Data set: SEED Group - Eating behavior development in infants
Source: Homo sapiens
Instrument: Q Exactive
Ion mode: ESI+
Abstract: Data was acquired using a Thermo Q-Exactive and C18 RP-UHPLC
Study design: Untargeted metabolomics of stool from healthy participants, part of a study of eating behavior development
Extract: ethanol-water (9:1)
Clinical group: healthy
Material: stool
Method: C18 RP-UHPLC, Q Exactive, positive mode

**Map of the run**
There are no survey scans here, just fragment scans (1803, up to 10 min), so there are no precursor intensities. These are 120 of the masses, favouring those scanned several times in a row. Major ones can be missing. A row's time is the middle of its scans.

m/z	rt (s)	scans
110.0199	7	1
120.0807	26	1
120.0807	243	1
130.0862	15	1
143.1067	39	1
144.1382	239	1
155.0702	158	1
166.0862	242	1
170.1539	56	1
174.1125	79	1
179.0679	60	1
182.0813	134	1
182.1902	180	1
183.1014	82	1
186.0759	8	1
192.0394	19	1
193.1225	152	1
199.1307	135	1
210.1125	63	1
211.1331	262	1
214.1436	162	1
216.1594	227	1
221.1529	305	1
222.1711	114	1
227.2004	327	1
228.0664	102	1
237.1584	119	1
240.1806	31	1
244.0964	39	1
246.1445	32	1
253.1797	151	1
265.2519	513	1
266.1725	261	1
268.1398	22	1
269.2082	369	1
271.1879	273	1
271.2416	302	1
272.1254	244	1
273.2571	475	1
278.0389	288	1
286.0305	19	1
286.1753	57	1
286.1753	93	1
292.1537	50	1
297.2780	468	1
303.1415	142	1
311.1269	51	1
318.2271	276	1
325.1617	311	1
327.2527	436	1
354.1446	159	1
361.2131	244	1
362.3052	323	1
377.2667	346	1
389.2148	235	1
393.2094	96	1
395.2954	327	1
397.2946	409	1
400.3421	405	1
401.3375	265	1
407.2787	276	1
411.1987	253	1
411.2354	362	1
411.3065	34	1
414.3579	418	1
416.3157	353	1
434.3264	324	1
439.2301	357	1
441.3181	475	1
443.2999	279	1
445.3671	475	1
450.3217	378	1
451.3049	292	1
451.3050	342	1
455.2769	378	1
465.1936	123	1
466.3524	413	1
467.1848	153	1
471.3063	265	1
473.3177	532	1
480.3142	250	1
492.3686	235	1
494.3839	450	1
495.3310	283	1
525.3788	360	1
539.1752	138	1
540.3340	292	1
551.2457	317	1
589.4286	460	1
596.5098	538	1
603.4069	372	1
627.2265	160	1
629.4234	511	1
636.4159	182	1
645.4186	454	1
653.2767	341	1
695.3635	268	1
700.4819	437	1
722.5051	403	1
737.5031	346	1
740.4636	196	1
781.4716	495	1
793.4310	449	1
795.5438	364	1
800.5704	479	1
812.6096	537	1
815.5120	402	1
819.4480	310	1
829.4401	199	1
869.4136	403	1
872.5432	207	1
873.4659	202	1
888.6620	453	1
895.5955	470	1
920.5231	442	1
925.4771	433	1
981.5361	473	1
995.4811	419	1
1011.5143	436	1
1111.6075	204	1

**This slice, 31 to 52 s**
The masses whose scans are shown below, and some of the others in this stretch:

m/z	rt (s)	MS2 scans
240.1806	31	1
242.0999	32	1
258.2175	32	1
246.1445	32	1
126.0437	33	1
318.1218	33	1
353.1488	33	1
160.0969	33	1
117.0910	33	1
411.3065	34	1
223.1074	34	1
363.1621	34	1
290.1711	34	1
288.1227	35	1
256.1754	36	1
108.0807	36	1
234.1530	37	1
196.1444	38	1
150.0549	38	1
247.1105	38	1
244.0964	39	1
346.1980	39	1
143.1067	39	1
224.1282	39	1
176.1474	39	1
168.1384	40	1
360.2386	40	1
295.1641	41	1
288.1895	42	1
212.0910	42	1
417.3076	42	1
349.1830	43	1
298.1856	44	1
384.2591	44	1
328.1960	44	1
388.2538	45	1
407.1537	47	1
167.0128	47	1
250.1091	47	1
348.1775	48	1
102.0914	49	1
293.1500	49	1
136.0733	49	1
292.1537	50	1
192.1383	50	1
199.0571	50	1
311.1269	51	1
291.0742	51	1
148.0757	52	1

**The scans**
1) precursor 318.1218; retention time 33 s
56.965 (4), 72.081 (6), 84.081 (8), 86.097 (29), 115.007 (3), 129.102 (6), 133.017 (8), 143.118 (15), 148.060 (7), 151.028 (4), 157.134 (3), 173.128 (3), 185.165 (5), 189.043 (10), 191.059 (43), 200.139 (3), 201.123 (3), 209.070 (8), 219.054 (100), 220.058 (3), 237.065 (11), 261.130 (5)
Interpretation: Likely metal adduct ion. (p = 0.51)

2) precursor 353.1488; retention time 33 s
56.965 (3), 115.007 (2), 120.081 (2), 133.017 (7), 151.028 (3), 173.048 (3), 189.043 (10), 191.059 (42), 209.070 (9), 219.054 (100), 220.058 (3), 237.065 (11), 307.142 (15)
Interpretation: Formula candidates: C12H25N4O6S+, score 0.20.

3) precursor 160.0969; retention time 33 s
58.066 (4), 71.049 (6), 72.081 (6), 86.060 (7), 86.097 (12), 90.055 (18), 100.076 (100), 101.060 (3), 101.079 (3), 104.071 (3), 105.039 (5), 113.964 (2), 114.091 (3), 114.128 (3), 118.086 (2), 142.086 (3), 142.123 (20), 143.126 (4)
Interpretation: C7H14NO3+; most likely C7H13NO3 as [M+H]+. No structure assigned. (p = 0.96).
Annotated peaks: m/z 58.066 C3H8N+; m/z 71.049 C4H7O+ (loss of C3H7NO2); m/z 72.081 C4H10N+ (loss of C3H4O3); m/z 86.060 C4H8NO+ (loss of C3H6O2); m/z 86.097 C5H12N+ (loss of C2H2O3); m/z 90.055 C3H8NO2+ (loss of C4H6O); m/z 100.076 C5H10NO+ (loss of C2H4O2)

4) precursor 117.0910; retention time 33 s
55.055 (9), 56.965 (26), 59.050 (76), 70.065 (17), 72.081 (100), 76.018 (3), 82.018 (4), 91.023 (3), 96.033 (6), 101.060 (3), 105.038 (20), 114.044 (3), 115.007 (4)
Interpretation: The ion at 59.050 would be the monomer if this is a proton-bound dimer. Fragments with one fitting formula: 72.081 C4H10N+, 70.065 C4H8N+, 59.050 C3H7O+, 55.055 C4H7+.

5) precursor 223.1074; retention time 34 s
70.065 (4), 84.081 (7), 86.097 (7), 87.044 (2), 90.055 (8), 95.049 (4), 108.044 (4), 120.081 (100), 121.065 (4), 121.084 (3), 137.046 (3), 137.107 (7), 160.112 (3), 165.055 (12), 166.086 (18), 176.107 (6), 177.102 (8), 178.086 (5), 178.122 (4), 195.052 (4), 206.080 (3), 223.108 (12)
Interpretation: C11H15N2O3+; most likely C11H14N2O3 as [M+H]+. No structure assigned. (p = 1.00). Likely class: Carboxylic acids and derivatives.
Possible structures for C11H14N2O3 [M+H]+ (probability): Glycyl-phenylalanine, NCC(=O)NC(Cc1ccccc1)C(=O)O (0.48); something else (0.52)
Annotated peaks: m/z 84.081 C5H10N+; m/z 86.097 C5H12N+; m/z 90.055 C3H8NO2+; m/z 95.049 C6H7O+; m/z 120.081 C8H10N+; m/z 137.107 C8H13N2+ (loss of C3H2O3); m/z 165.055 C9H9O3+ (loss of C2H6N2); m/z 166.086 C9H12NO2+ (loss of C2H3NO); m/z 177.102 C10H13N2O+ (loss of CH2O2); m/z 178.086 C10H12NO2+ (loss of CH3NO); m/z 223.108 C11H15N2O3+ (precursor)

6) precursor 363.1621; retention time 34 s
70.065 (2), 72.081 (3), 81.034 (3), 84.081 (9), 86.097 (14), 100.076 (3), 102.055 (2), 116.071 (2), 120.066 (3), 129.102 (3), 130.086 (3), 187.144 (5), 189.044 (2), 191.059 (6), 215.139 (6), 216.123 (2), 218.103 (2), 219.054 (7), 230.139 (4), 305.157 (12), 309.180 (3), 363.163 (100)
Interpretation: Fragments with one fitting formula: 120.066 C4H10NO3+, 116.071 C5H10NO2+, 102.055 C4H8NO2+, 86.097 C5H12N+, 84.081 C5H10N+, 81.034 C5H5O+, 72.081 C4H10N+, 70.065 C4H8N+.

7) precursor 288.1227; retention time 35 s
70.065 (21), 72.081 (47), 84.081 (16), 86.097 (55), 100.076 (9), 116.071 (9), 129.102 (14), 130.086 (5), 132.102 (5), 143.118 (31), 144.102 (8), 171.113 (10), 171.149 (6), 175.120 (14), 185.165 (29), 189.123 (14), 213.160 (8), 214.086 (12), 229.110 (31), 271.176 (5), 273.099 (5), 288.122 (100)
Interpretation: Fragments with one fitting formula: 144.102 C7H14NO2+, 130.086 C6H12NO2+, 116.071 C5H10NO2+, 86.097 C5H12N+, 84.081 C5H10N+, 72.081 C4H10N+, 70.065 C4H8N+.

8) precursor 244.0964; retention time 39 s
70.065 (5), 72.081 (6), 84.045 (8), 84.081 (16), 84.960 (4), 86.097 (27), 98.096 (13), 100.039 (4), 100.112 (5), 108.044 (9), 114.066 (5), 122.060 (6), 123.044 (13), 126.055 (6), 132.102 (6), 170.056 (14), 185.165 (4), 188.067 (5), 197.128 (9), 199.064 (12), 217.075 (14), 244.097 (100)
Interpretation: Ion formula probably C14H14NO3+. The call may need more than this one scan.

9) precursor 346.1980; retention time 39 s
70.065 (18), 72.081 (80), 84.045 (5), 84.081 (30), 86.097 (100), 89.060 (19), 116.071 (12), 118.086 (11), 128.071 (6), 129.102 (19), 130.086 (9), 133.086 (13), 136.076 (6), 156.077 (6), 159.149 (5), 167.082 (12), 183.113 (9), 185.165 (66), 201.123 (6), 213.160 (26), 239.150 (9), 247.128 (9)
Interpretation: C15H28N3O6+; most likely C15H27N3O6 as [M+H]+. No structure assigned. A better scan would help confirm this. (p = 0.90).
Possible structures for C15H27N3O6 [M+H]+ (probability): Glu-Val-Val, CC(C)C(NC(=O)C(NC(=O)C(N)CCC(=O)O)C(C)C)C(=O)O (0.43); Leu-Asp-Val, CC(C)CC(N)C(=O)NC(CC(=O)O)C(=O)NC(C(=O)O)C(C)C (0.05); Asp-Leu-Val, CC(C)CC(NC(=O)C(N)CC(=O)O)C(=O)NC(C(=O)O)C(C)C (0.04); something else (0.48)
Annotated peaks: m/z 70.065 C4H8N+; m/z 72.081 C4H10N+; m/z 84.045 C4H6NO+; m/z 84.081 C5H10N+; m/z 86.097 C5H12N+; m/z 89.060 C4H9O2+; m/z 116.071 C5H10NO2+; m/z 118.086 C5H12NO2+; m/z 128.071 C6H10NO2+; m/z 129.102 C6H13N2O+; m/z 130.086 C6H12NO2+; m/z 133.086 C6H13O3+; m/z 136.076 C8H10NO+; m/z 156.077 C6H10N3O2+; m/z 159.149 C8H19N2O+; m/z 167.082 C8H11N2O2+; m/z 183.113 C9H15N2O2+; m/z 185.165 C10H21N2O+; m/z 201.123 C9H17N2O3+; m/z 213.160 C11H21N2O2+; m/z 239.150 C10H23O6+; m/z 247.128 C10H19N2O5+ (loss of C5H9NO)

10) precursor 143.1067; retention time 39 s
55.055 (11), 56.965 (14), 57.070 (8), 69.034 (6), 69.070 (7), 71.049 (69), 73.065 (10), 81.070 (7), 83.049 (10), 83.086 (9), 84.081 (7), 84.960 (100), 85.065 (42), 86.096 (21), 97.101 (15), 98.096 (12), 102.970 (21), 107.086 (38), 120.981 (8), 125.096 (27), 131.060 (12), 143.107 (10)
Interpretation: Neutral losses: H2O to 125.096, 2 H2O to 107.086, CH2O2 to 97.101. Fragments with one fitting formula: 98.096 C6H12N+, 97.101 C7H13+, 86.096 C5H12N+, 84.081 C5H10N+, 83.086 C6H11+, 83.049 C5H7O+, 81.070 C6H9+, 73.065 C4H9O+, 71.049 C4H7O+, 69.070 C5H9+, 69.034 C4H5O+, 57.070 C4H9+, 55.055 C4H7+.

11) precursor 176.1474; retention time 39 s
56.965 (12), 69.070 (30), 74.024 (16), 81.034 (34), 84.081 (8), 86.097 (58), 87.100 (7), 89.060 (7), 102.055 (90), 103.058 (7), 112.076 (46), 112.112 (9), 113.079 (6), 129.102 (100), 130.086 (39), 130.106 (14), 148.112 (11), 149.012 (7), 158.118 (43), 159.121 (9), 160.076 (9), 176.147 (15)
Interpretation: Ion formula C8H19N2O2+; adduct and structure open. What was isolated is the M+1 isotope of that ion. (p = 0.98)

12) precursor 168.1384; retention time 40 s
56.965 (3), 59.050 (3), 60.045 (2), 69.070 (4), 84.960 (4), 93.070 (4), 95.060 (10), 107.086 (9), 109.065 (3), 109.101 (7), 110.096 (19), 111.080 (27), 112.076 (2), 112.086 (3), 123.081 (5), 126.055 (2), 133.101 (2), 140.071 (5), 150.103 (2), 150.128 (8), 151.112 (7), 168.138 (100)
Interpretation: C10H18NO+; most likely C10H17NO as [M+H]+. No structure assigned. (p = 0.81).
Annotated peaks: m/z 59.050 C3H7O+; m/z 60.045 C2H6NO+; m/z 69.070 C5H9+ (loss of C5H9NO); m/z 93.070 C7H9+ (loss of C3H9NO); m/z 107.086 C8H11+ (loss of C2H7NO); m/z 109.065 C7H9O+ (loss of C3H9N); m/z 109.101 C8H13+ (loss of C2H5NO); m/z 110.096 C7H12N+ (loss of C3H6O); m/z 111.080 C7H11O+ (loss of C3H7N); m/z 112.076 C6H10NO+ (loss of C4H8); m/z 123.081 C8H11O+ (loss of C2H7N); m/z 133.101 C10H13+ (loss of H2O + NH3); m/z 150.128 C10H16N+ (loss of H2O); m/z 151.112 C10H15O+ (loss of NH3); m/z 168.138 C10H18NO+ (precursor)

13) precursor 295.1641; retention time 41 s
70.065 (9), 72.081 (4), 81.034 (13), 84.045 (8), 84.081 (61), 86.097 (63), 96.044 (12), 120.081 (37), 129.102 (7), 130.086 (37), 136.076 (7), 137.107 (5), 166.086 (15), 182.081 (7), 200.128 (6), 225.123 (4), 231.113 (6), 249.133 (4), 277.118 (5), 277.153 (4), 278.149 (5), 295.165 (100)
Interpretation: C15H23N2O4+; most likely C15H22N2O4 as [M+H]+. No structure assigned. (p = 0.78). Likely class: Carboxylic acids and derivatives.
Possible structures for C15H22N2O4 [M+H]+ (probability): NCCCCC(NC(Cc1ccccc1)C(=O)O)C(=O)O (0.10); 2-(6-aminohexanoylamino)-3-(4-hydroxyphenyl)propanoic acid, NCCCCCC(=O)NC(Cc1ccc(O)cc1)C(=O)O (0.08); NCCCCC(NC(=O)CCc1ccc(O)cc1)C(=O)O (in silico) (0.03); something else (0.79)
Annotated peaks: m/z 70.065 C4H8N+; m/z 72.081 C4H10N+; m/z 81.034 C5H5O+; m/z 84.045 C4H6NO+; m/z 84.081 C5H10N+; m/z 86.097 C5H12N+; m/z 96.044 C5H6NO+; m/z 120.081 C8H10N+; m/z 129.102 C6H13N2O+; m/z 130.086 C6H12NO2+; m/z 136.076 C8H10NO+; m/z 137.107 C8H13N2+; m/z 166.086 C9H12NO2+; m/z 182.081 C9H12NO3+; m/z 200.128 C10H18NO3+ (loss of C5H5NO); m/z 225.123 C11H17N2O3+ (loss of C4H6O); m/z 231.113 C13H15N2O2+; m/z 295.165 C15H23N2O4+ (precursor)

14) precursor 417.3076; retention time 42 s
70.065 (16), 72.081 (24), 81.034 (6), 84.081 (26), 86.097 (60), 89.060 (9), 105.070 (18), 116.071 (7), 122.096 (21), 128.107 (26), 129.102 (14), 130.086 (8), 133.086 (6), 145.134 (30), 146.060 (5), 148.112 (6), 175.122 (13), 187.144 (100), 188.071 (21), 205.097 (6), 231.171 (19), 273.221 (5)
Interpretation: Fragments with one fitting formula: 148.112 C10H14N+, 133.086 C6H13O3+, 122.096 C8H12N+, 116.071 C5H10NO2+, 105.070 C8H9+, 89.060 C4H9O2+, 86.097 C5H12N+, 84.081 C5H10N+, 81.034 C5H5O+, 72.081 C4H10N+, 70.065 C4H8N+. Formula candidates: C20H41N4O5+, score 0.26.

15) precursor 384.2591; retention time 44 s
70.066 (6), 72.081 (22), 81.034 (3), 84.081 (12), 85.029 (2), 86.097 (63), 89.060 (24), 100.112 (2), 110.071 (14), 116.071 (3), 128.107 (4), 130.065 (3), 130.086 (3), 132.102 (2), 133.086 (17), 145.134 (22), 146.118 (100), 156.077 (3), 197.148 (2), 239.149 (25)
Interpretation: Ion formula probably C17H38NO8+. (p = 0.68).
Annotated peaks: m/z 70.066 C4H8N+; m/z 72.081 C4H10N+; m/z 84.081 C5H10N+; m/z 86.097 C5H12N+; m/z 89.060 C4H9O2+; m/z 133.086 C6H13O3+; m/z 146.118 C7H16NO2+; m/z 239.149 C10H23O6+

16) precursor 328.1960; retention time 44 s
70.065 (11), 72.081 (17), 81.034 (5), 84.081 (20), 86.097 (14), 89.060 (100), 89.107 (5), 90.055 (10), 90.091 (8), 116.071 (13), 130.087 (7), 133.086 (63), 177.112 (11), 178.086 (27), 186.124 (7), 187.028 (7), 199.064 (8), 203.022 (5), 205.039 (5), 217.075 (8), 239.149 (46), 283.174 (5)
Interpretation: Formula candidates: C13H30NO8+, score 0.67. Assuming C13H30NO8+: peaks explained: 283.174 C12H27O7+, 239.149 C10H23O6+, 178.086 C10H12NO2+, 177.112 C8H17O4+, 133.086 C6H13O3+, 89.060 C4H9O2+, 81.034 C5H5O+.

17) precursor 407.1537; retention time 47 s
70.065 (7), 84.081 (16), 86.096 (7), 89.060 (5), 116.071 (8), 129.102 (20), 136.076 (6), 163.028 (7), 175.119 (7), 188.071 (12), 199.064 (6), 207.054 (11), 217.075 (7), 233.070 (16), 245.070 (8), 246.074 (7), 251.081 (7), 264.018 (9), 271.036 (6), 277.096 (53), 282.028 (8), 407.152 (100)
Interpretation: Fragments with one fitting formula: 116.071 C5H10NO2+, 89.060 C4H9O2+, 86.096 C5H12N+, 84.081 C5H10N+, 70.065 C4H8N+.

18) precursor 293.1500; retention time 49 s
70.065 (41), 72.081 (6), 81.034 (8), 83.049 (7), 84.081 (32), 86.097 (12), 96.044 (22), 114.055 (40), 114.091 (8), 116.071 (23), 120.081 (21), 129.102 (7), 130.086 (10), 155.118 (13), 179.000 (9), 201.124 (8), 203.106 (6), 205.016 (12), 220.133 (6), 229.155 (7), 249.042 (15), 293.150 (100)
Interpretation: Ion formula probably C15H21N2O4+. (p = 0.55).
Annotated peaks: m/z 70.065 C4H8N+; m/z 72.081 C4H10N+; m/z 81.034 C5H5O+; m/z 83.049 C5H7O+; m/z 84.081 C5H10N+; m/z 86.097 C5H12N+; m/z 96.044 C5H6NO+; m/z 114.055 C5H8NO2+; m/z 114.091 C6H12NO+; m/z 116.071 C5H10NO2+; m/z 120.081 C8H10N+; m/z 129.102 C6H13N2O+; m/z 130.086 C6H12NO2+; m/z 155.118 C8H15N2O+; m/z 201.124 C9H17N2O3+ (loss of C6H4O); m/z 203.106 C13H15O2+ (loss of C2H6N2O2); m/z 220.133 C13H18NO2+ (loss of C2H3NO2); m/z 293.150 C15H21N2O4+ (precursor)

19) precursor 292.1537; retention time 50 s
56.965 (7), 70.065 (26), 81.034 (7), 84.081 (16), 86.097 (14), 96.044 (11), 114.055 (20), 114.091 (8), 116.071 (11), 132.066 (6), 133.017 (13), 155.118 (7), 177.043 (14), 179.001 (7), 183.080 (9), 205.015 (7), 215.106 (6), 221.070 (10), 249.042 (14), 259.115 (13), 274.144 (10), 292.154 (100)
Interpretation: C16H22NO4+; most likely C16H21NO4 as [M+H]+. No structure assigned. (p = 0.81).
Annotated peaks: m/z 70.065 C4H8N+; m/z 81.034 C5H5O+; m/z 84.081 C5H10N+; m/z 86.097 C5H12N+; m/z 96.044 C5H6NO+; m/z 114.055 C5H8NO2+; m/z 114.091 C6H12NO+; m/z 116.071 C5H10NO2+; m/z 132.066 C5H10NO3+; m/z 183.080 C13H11O+; m/z 215.106 C14H15O2+ (loss of C2H7NO2); m/z 221.070 C11H11NO4+•; m/z 274.144 C16H20NO3+ (loss of H2O); m/z 292.154 C16H22NO4+ (precursor)

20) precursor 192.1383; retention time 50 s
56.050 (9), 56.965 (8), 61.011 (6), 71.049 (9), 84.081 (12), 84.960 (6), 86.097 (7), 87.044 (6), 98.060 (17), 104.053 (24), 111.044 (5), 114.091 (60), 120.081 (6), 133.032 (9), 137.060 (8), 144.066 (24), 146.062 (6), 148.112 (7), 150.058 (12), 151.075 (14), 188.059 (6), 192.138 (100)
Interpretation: Ion formula probably C12H18NO+. (p = 0.53).
Annotated peaks: m/z 56.050 C3H6N+; m/z 71.049 C4H7O+; m/z 84.081 C5H10N+; m/z 86.097 C5H12N+; m/z 98.060 C5H8NO+ (loss of C7H10); m/z 114.091 C6H12NO+ (loss of C6H6); m/z 120.081 C8H10N+ (loss of C4H8O); m/z 148.112 C10H14N+ (loss of C2H4O); m/z 192.138 C12H18NO+ (precursor)

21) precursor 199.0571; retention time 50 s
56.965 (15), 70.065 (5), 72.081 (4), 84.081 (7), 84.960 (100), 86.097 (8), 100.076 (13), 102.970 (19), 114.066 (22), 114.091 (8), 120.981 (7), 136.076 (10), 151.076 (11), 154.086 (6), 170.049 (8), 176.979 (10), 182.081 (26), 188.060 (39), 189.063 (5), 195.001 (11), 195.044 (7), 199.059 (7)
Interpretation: Unknown.

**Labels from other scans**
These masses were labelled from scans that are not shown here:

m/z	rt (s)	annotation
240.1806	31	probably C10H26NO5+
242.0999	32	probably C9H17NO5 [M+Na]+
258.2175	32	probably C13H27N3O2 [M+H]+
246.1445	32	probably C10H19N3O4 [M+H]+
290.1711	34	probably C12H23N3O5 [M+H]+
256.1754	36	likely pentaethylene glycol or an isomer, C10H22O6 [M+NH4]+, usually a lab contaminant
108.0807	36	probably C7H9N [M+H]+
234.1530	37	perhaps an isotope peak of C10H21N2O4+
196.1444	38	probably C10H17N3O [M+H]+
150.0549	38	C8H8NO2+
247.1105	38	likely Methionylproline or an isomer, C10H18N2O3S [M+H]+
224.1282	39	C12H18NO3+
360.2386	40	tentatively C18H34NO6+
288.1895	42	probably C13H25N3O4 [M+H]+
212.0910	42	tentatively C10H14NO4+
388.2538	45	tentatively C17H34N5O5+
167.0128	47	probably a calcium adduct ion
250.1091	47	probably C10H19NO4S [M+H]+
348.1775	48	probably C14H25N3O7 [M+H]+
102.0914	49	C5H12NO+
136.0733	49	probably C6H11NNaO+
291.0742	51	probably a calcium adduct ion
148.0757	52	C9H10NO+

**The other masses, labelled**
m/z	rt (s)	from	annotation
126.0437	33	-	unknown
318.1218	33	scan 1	probably a metal adduct ion
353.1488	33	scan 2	unknown
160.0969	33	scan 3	probably C7H13NO3 [M+H]+
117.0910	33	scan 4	unknown
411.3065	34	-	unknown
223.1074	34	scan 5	probably C11H14N2O3 [M+H]+
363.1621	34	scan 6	unknown
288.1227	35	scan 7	unknown
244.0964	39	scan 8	tentatively C14H14NO3+
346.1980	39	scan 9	probably C15H27N3O6 [M+H]+
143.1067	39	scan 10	unknown
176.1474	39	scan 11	perhaps an isotope peak of C8H19N2O2+
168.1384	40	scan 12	probably C10H17NO [M+H]+
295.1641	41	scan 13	probably C15H22N2O4 [M+H]+
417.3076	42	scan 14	unknown
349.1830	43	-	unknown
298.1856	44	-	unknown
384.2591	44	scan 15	tentatively C17H38NO8+
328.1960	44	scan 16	unknown
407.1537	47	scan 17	unknown
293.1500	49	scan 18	tentatively C15H21N2O4+
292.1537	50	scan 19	probably C16H21NO4 [M+H]+
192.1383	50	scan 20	tentatively C12H18NO+
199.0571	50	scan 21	unknown
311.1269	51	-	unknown